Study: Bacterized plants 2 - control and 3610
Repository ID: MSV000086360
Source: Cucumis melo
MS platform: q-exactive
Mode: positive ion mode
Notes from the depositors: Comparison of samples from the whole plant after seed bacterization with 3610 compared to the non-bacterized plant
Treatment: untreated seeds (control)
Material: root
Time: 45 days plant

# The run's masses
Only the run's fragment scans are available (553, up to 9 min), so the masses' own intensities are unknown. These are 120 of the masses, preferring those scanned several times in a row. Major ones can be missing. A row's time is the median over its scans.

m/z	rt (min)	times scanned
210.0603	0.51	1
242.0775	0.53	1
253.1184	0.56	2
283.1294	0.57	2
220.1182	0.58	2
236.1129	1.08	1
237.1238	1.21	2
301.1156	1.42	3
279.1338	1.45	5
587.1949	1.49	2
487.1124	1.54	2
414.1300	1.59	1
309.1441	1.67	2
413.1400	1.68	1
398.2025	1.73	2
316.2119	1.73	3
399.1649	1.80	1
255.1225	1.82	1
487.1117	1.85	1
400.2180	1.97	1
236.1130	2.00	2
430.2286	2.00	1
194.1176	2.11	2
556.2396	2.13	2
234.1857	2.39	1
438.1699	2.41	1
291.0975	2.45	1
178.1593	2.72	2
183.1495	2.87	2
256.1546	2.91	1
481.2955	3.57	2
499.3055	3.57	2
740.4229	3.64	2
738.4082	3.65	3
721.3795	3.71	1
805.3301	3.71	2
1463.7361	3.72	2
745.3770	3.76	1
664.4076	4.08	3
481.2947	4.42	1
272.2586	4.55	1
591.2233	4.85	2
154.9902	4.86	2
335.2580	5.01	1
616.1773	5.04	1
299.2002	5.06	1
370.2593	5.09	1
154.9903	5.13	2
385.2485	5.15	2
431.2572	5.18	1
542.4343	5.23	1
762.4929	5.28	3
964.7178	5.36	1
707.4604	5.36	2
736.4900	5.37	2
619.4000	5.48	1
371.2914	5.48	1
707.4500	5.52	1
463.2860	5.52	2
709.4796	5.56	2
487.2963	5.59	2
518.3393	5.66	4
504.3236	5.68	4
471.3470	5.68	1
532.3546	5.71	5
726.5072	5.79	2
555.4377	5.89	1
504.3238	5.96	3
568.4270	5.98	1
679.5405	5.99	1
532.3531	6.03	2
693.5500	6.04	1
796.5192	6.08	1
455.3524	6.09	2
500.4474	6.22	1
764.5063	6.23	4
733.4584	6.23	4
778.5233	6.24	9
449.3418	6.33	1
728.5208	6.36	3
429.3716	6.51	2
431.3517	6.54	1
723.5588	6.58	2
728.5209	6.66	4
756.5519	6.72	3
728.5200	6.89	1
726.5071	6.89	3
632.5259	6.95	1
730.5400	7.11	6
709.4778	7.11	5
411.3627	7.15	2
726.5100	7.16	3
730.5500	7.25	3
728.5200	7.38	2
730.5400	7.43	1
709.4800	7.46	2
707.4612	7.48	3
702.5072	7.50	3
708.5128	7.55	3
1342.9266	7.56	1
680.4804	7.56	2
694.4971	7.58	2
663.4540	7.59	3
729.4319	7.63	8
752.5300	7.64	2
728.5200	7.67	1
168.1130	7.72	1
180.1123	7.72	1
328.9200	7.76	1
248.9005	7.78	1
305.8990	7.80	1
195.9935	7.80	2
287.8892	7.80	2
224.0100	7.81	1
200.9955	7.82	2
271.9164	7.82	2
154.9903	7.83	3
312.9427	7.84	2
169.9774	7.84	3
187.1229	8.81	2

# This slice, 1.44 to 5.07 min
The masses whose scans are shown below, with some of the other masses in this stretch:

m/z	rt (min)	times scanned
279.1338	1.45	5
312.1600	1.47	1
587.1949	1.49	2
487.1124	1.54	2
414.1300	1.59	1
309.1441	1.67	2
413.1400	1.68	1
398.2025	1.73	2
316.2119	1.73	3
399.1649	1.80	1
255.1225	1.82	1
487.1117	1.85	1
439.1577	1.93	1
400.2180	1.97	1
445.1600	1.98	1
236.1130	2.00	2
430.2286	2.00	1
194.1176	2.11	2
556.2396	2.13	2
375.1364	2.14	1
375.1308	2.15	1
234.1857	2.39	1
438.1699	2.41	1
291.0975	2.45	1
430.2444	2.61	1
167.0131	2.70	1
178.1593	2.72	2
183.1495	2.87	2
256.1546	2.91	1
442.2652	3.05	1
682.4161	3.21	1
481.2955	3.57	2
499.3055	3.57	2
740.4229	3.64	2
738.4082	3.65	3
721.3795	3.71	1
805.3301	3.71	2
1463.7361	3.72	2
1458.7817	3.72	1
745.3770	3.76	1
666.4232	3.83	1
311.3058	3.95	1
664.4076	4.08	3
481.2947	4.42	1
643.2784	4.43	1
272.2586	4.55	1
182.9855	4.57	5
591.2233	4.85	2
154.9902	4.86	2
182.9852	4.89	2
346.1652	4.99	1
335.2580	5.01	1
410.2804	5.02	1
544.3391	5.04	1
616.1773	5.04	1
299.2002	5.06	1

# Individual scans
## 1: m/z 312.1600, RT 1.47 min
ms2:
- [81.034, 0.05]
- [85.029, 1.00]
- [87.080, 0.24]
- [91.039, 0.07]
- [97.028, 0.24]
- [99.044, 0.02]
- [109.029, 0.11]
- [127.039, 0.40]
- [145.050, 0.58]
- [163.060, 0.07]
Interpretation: By mass alone: 91.039 C3H7O3+, 85.029 C4H5O2+, 81.034 C5H5O+.

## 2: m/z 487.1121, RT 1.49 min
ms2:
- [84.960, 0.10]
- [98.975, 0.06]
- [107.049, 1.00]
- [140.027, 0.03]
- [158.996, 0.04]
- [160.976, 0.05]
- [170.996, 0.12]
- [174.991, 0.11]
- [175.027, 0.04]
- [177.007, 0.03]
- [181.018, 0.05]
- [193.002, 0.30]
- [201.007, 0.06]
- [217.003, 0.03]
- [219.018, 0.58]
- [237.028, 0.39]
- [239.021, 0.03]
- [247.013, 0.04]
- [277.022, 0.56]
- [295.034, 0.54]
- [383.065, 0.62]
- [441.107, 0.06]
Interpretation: Candidate ion formulas, none certain: C18H23N4O10S+ 0.12.

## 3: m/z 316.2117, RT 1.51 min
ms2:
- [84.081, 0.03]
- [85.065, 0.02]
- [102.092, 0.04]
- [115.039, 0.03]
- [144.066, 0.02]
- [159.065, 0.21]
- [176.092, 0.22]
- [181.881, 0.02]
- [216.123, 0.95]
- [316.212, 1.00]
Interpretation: [M+H]+ of C16H29NO5; best candidate, uncertain: COC(=O)CCC(=O)OCCN1C(C)(C)CC(O)CC1(C)C.
Peak assignments:
316.212 = precursor
216.123 = C10H18NO4+
176.092 = C7H14NO4+
159.065 = C7H11O4+
Chance of each structure for C16H29NO5 [M+H]+:
COC(=O)CCC(=O)OCCN1C(C)(C)CC(O)CC1(C)C 0.65
C=C(CC(=O)OC)OOCCN1C(C)(C)CC(O)CC1(C)C 0.06
COC(=O)CCC(=O)OCCN1C(C)(C)CCC(O)C1(C)C 0.03
something else 0.26

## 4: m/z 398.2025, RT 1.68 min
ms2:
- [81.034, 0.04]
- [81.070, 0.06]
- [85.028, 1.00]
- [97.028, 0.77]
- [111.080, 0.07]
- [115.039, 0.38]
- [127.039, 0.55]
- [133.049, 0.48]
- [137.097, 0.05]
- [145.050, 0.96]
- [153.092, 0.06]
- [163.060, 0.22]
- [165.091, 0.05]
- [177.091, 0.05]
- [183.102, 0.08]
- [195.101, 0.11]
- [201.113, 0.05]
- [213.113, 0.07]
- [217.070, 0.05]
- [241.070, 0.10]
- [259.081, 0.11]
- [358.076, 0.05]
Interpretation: [M+NH4]+ of C16H28O10; a weak lead is C=C(C)CCOC1OC(COC2OCC(O)C(O)C2O)C(O)C(O)C1O or something close to it. Likely class: Fatty Acyls.
Peak assignments:
217.070 = C9H13O6+
213.113 = C11H17O4+
201.113 = C10H17O4+
195.101 = C11H15O3+
183.102 = C10H15O3+
177.091 = C11H13O2+
165.091 = C10H13O2+
163.060 = C6H11O5+
153.092 = C9H13O2+
145.050 = C6H9O4+
137.097 = C9H13O+
133.049 = C5H9O4+
127.039 = C6H7O3+
115.039 = C5H7O3+
111.080 = C7H11O+
97.028 = C5H5O2+
85.028 = C4H5O2+
81.070 = C6H9+
81.034 = C5H5O+
Chance of each structure for C16H28O10 [M+NH4]+:
C=C(C)CCOC1OC(COC2OCC(O)C(O)C2O)C(O)C(O)C1O 0.08
C=C(C)CCOC1OC(COC2OC(CO)C(O)C2O)C(O)C(O)C1O 0.05
CCC=CCOC1OC(COC2OCC(O)C(O)C2O)C(O)C(O)C1O 0.05
something else 0.82

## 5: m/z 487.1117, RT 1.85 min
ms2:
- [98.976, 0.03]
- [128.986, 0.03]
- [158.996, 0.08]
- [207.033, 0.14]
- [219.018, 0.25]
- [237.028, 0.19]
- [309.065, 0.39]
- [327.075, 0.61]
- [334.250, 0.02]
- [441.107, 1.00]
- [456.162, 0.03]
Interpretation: Likely metal adduct ion.

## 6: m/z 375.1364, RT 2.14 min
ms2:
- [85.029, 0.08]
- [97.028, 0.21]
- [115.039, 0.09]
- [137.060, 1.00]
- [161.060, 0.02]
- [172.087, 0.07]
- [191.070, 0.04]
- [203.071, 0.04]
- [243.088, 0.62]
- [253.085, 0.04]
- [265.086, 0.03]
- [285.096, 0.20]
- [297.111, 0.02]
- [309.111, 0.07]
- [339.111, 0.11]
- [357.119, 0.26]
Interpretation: By mass alone: 115.039 C5H7O3+, 85.029 C4H5O2+.

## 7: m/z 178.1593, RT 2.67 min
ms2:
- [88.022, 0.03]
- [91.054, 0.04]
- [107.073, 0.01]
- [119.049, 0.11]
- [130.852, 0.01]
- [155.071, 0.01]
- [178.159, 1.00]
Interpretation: Tentative composition C12H20N+.

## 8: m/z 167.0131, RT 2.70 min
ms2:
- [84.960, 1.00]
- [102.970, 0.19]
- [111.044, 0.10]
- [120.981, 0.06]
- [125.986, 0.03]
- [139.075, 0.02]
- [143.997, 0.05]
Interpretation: Likely inorganic or metal-containing ion.

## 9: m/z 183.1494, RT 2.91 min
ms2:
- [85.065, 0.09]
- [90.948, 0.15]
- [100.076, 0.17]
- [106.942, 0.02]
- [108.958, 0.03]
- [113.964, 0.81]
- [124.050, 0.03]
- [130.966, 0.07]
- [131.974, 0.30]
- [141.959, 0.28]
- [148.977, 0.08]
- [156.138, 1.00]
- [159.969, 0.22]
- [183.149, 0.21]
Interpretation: Ion formula C10H19N2O+; adduct and structure open. A better scan would help confirm this. Much of the strong signal is not assigned to this ion.

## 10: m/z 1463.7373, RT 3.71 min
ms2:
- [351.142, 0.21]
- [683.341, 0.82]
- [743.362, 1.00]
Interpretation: Tentative composition C76H112NaO26+. Much of the strong signal is not assigned to this ion.

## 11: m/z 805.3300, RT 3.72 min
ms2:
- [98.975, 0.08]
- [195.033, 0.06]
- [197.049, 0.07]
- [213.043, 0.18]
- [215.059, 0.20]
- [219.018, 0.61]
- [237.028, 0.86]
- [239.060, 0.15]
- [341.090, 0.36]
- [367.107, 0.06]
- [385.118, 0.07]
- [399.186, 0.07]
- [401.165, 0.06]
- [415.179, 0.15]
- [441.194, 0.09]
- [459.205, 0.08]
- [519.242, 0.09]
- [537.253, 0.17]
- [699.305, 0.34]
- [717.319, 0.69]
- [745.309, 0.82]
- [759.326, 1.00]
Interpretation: Neutral losses: CH2O2 to 759.326, C2H4O2 to 745.309.

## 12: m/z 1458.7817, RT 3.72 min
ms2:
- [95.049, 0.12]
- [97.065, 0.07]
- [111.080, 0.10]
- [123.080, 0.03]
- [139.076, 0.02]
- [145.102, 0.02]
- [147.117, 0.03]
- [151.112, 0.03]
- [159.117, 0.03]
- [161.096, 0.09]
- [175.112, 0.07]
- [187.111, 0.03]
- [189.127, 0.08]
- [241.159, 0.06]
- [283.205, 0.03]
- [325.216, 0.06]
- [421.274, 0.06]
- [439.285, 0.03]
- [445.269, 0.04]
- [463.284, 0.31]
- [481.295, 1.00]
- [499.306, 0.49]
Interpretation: [2M+NH4]+ of C38H56O13; a weak lead is Cucurbitacin B 2-O-beta-D-glucoside, CC(=O)OC(C)(C)C=CC(=O)C(C)(O)C1C(O)CC2(C)C3CC=C4C(CC(OC5OC(CO)C(O)C(O)C5O)C(=O)C4(C)C)C3(C)C(=O)CC12C or something close to it. Likely class: Steroids and steroid derivatives. Another ion of the same compound would help confirm this.
Peak assignments:
499.306 = C30H43O6+
481.295 = C30H41O5+
463.284 = C30H39O4+
421.274 = C28H37O3+
325.216 = C22H29O2+
241.159 = C17H21O+
189.127 = C13H17O+
175.112 = C12H15O+
161.096 = C11H13O+
111.080 = C7H11O+
97.065 = C6H9O+
95.049 = C6H7O+

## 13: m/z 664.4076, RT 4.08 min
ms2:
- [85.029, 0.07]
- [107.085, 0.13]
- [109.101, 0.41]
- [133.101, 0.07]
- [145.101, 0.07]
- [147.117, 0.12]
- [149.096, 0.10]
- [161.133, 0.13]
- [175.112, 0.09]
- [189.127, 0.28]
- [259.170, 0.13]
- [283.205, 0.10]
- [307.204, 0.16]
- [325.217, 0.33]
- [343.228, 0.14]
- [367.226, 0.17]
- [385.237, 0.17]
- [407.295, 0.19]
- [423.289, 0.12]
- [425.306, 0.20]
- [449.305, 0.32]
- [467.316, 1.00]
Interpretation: Ion C36H58NO10+, likely [M+NH4]+ of C36H54O10; structure open. Likely class: Steroids and steroid derivatives.
Peak assignments:
467.316 = C30H43O4+
425.306 = C28H41O3+
423.289 = C28H39O3+
407.295 = C28H39O2+
385.237 = C24H33O4+
367.226 = C24H31O3+
343.228 = C22H31O3+
325.217 = C22H29O2+
283.205 = C20H27O+
259.170 = C17H23O2+
189.127 = C13H17O+
175.112 = C12H15O+
161.133 = C12H17+
149.096 = C10H13O+
147.117 = C11H15+
145.101 = C11H13+
133.101 = C10H13+
109.101 = C8H13+
107.085 = C8H11+
85.029 = C4H5O2+
Chance of each structure for C36H54O10 [M+NH4]+:
CC(C)=CC1CC(C)(O)C2C(CC3(C)C4CC=C5C(CC(OC6OC(CO)C(O)C(O)C6O)C(=O)C5(C)C)C4(C)C(=O)CC23C)O1 (in silico) 0.12
something else 0.88

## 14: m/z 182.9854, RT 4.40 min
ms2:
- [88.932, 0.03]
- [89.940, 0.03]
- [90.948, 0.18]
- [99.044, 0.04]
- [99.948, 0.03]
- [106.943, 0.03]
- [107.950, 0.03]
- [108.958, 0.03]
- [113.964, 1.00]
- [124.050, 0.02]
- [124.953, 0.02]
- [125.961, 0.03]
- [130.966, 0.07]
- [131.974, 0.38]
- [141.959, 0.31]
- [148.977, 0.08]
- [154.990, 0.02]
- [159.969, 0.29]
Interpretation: Likely inorganic or metal-containing ion.

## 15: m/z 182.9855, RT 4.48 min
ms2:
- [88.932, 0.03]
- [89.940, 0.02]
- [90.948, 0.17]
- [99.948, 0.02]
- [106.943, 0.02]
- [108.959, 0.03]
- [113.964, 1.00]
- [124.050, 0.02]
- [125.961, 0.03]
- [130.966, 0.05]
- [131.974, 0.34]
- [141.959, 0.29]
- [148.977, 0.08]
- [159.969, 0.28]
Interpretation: Likely inorganic or metal-containing ion.

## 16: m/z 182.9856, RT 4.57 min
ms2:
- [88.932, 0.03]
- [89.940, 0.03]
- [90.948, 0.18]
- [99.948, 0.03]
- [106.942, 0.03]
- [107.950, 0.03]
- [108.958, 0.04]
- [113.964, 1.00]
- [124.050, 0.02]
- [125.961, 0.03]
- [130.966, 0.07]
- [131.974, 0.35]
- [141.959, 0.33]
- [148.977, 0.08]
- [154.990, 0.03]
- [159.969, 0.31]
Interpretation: Likely inorganic or metal-containing ion.

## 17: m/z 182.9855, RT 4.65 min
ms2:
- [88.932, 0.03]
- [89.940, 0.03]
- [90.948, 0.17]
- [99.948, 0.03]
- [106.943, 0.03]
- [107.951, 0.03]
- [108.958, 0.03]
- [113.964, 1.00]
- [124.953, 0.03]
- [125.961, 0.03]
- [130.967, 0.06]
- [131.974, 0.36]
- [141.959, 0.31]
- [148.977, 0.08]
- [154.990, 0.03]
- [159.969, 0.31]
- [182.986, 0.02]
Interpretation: Likely inorganic or metal-containing ion.

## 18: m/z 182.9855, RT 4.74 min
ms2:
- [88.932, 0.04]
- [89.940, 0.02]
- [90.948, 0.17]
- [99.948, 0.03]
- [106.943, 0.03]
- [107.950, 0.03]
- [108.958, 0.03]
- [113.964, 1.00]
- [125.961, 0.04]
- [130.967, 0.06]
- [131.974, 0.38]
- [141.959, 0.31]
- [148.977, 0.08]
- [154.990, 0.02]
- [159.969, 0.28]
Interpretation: Likely inorganic or metal-containing ion.

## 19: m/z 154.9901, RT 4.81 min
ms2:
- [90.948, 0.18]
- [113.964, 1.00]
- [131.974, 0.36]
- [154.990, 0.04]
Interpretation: Likely inorganic or metal-containing ion.

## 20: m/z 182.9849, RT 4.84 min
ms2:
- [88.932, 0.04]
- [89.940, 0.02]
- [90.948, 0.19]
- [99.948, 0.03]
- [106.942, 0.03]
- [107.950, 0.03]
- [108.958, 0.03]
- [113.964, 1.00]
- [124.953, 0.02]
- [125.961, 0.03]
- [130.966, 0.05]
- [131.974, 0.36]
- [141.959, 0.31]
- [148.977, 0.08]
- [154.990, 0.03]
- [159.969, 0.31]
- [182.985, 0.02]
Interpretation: Likely inorganic or metal-containing ion.

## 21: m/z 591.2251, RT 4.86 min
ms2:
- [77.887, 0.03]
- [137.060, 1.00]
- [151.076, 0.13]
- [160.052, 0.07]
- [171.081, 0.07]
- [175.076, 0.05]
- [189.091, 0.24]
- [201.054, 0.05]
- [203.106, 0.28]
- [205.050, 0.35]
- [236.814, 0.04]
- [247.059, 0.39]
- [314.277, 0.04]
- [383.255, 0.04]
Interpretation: Candidate ion formulas, none certain: C33H35O10+ 0.12.

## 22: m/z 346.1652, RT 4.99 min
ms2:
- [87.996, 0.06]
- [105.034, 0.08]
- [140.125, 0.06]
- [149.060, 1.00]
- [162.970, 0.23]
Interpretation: Ion formula C19H24NO5+; adduct and structure open.
Peak assignments:
149.060 = C9H9O2+
105.034 = C7H5O+

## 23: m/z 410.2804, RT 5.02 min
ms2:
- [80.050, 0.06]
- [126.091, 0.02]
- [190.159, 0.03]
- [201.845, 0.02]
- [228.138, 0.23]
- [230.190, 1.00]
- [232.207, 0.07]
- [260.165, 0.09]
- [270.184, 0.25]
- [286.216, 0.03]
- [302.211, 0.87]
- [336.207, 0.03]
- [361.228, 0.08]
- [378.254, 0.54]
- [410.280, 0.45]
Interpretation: Level 3: C25H35N3O2 | [M+H]+ | Marineosin a or isomer | [nH]1cccc1C1=NC2(OC(C)CC3CCCCCCCc4ccc([nH]4)C32)C(OC)C1. Compound class: Oxanes.
Peak assignments:
410.280 = precursor
378.254 = C24H32N3O+
361.228 = C24H29N2O+
336.207 = C21H26N3O+
302.211 = C19H28NO2+
286.216 = C19H28NO+
270.184 = C18H24NO+
260.165 = C16H22NO2+
232.207 = C16H26N+
230.190 = C16H24N+
228.138 = C15H18NO+
190.159 = C13H20N+
80.050 = C5H6N+

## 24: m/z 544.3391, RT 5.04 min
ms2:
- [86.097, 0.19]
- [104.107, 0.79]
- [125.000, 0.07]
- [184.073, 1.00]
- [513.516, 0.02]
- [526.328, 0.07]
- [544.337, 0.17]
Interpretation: LPC 20:4, C28H50NO7P, [M+H]+; lysophosphatidylcholine by its class-specific fragments.
Peak assignments:
544.337 = precursor
526.328 = C28H49NO6P+
184.073 = C5H15NO4P+
125.000 = C2H6O4P+
104.107 = C5H14NO+
86.097 = C5H12N+

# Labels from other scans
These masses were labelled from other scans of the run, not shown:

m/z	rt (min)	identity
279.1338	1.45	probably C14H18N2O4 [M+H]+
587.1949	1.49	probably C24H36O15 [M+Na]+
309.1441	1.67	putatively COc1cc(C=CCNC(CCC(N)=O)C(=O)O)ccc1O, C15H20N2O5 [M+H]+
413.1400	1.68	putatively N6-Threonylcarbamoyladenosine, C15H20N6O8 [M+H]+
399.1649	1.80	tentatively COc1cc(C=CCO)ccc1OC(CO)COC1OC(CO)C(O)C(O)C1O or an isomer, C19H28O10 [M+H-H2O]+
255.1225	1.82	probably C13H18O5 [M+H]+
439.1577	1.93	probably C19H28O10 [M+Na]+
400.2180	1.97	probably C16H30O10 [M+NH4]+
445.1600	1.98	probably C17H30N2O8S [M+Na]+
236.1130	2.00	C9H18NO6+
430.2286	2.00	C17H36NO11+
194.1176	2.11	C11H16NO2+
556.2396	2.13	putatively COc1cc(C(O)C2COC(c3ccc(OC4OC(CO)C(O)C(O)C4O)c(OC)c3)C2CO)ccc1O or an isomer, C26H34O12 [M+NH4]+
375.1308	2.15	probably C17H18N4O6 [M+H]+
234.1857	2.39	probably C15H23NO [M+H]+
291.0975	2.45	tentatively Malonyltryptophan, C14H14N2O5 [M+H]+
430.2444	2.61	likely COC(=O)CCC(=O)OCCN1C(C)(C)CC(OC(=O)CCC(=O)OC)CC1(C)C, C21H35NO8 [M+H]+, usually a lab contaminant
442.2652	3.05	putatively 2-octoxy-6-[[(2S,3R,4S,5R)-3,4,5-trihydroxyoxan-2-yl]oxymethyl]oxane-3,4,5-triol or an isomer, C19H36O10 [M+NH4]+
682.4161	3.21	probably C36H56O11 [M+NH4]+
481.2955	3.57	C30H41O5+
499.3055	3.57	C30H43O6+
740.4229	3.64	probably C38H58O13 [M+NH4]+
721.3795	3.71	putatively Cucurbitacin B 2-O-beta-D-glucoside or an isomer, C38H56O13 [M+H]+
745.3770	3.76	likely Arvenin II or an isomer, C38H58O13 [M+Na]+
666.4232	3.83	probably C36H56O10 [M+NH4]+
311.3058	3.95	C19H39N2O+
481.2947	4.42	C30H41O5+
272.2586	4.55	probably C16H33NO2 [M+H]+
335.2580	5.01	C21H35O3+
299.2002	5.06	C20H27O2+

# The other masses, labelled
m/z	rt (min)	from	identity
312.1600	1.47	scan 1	unknown
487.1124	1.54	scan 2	unknown
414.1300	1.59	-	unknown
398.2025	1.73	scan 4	tentatively C=C(C)CCOC1OC(COC2OCC(O)C(O)C2O)C(O)C(O)C1O or an isomer, C16H28O10 [M+NH4]+
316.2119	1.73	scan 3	tentatively COC(=O)CCC(=O)OCCN1C(C)(C)CC(O)CC1(C)C, C16H29NO5 [M+H]+, usually a lab contaminant
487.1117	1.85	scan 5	probably a metal adduct ion
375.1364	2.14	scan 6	unknown
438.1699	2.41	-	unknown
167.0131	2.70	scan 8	probably an inorganic or metal-containing ion
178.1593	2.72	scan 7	tentatively C12H20N+
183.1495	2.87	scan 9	probably C10H19N2O+ (the spectrum may be mixed)
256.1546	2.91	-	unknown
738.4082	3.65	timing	probably [M+NH4]+ of the molecule that gives 721.3795 (putatively Cucurbitacin B 2-O-beta-D-glucoside or an isomer)
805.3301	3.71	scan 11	unknown
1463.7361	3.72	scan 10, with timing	probably [2M+Na]+ of the molecule that gives 721.3795 (putatively Cucurbitacin B 2-O-beta-D-glucoside or an isomer)
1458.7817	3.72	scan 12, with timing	probably [2M+NH4]+ of the molecule that gives 721.3795 (putatively Cucurbitacin B 2-O-beta-D-glucoside or an isomer)
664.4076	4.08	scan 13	probably C36H54O10 [M+NH4]+
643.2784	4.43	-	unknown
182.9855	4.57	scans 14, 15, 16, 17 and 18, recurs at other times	probably an inorganic or metal-containing ion (perhaps background, or a peak's tail)
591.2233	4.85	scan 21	unknown
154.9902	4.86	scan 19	probably an inorganic or metal-containing ion
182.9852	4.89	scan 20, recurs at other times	probably an inorganic or metal-containing ion (perhaps background, or a peak's tail)
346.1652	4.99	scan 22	C19H24NO5+
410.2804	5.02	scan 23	tentatively Marineosin a or an isomer, C25H35N3O2 [M+H]+
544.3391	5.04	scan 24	LPC 20:4, C28H50NO7P [M+H]+
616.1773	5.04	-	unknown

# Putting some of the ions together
- At 3.71 min, 4 masses probably come from one molecule, putatively Cucurbitacin B 2-O-beta-D-glucoside or an isomer (C38H56O13): 721.3795 [M+H]+, 738.4082 [M+NH4]+, 1463.7361 [2M+Na]+ and 1458.7817 [2M+NH4]+.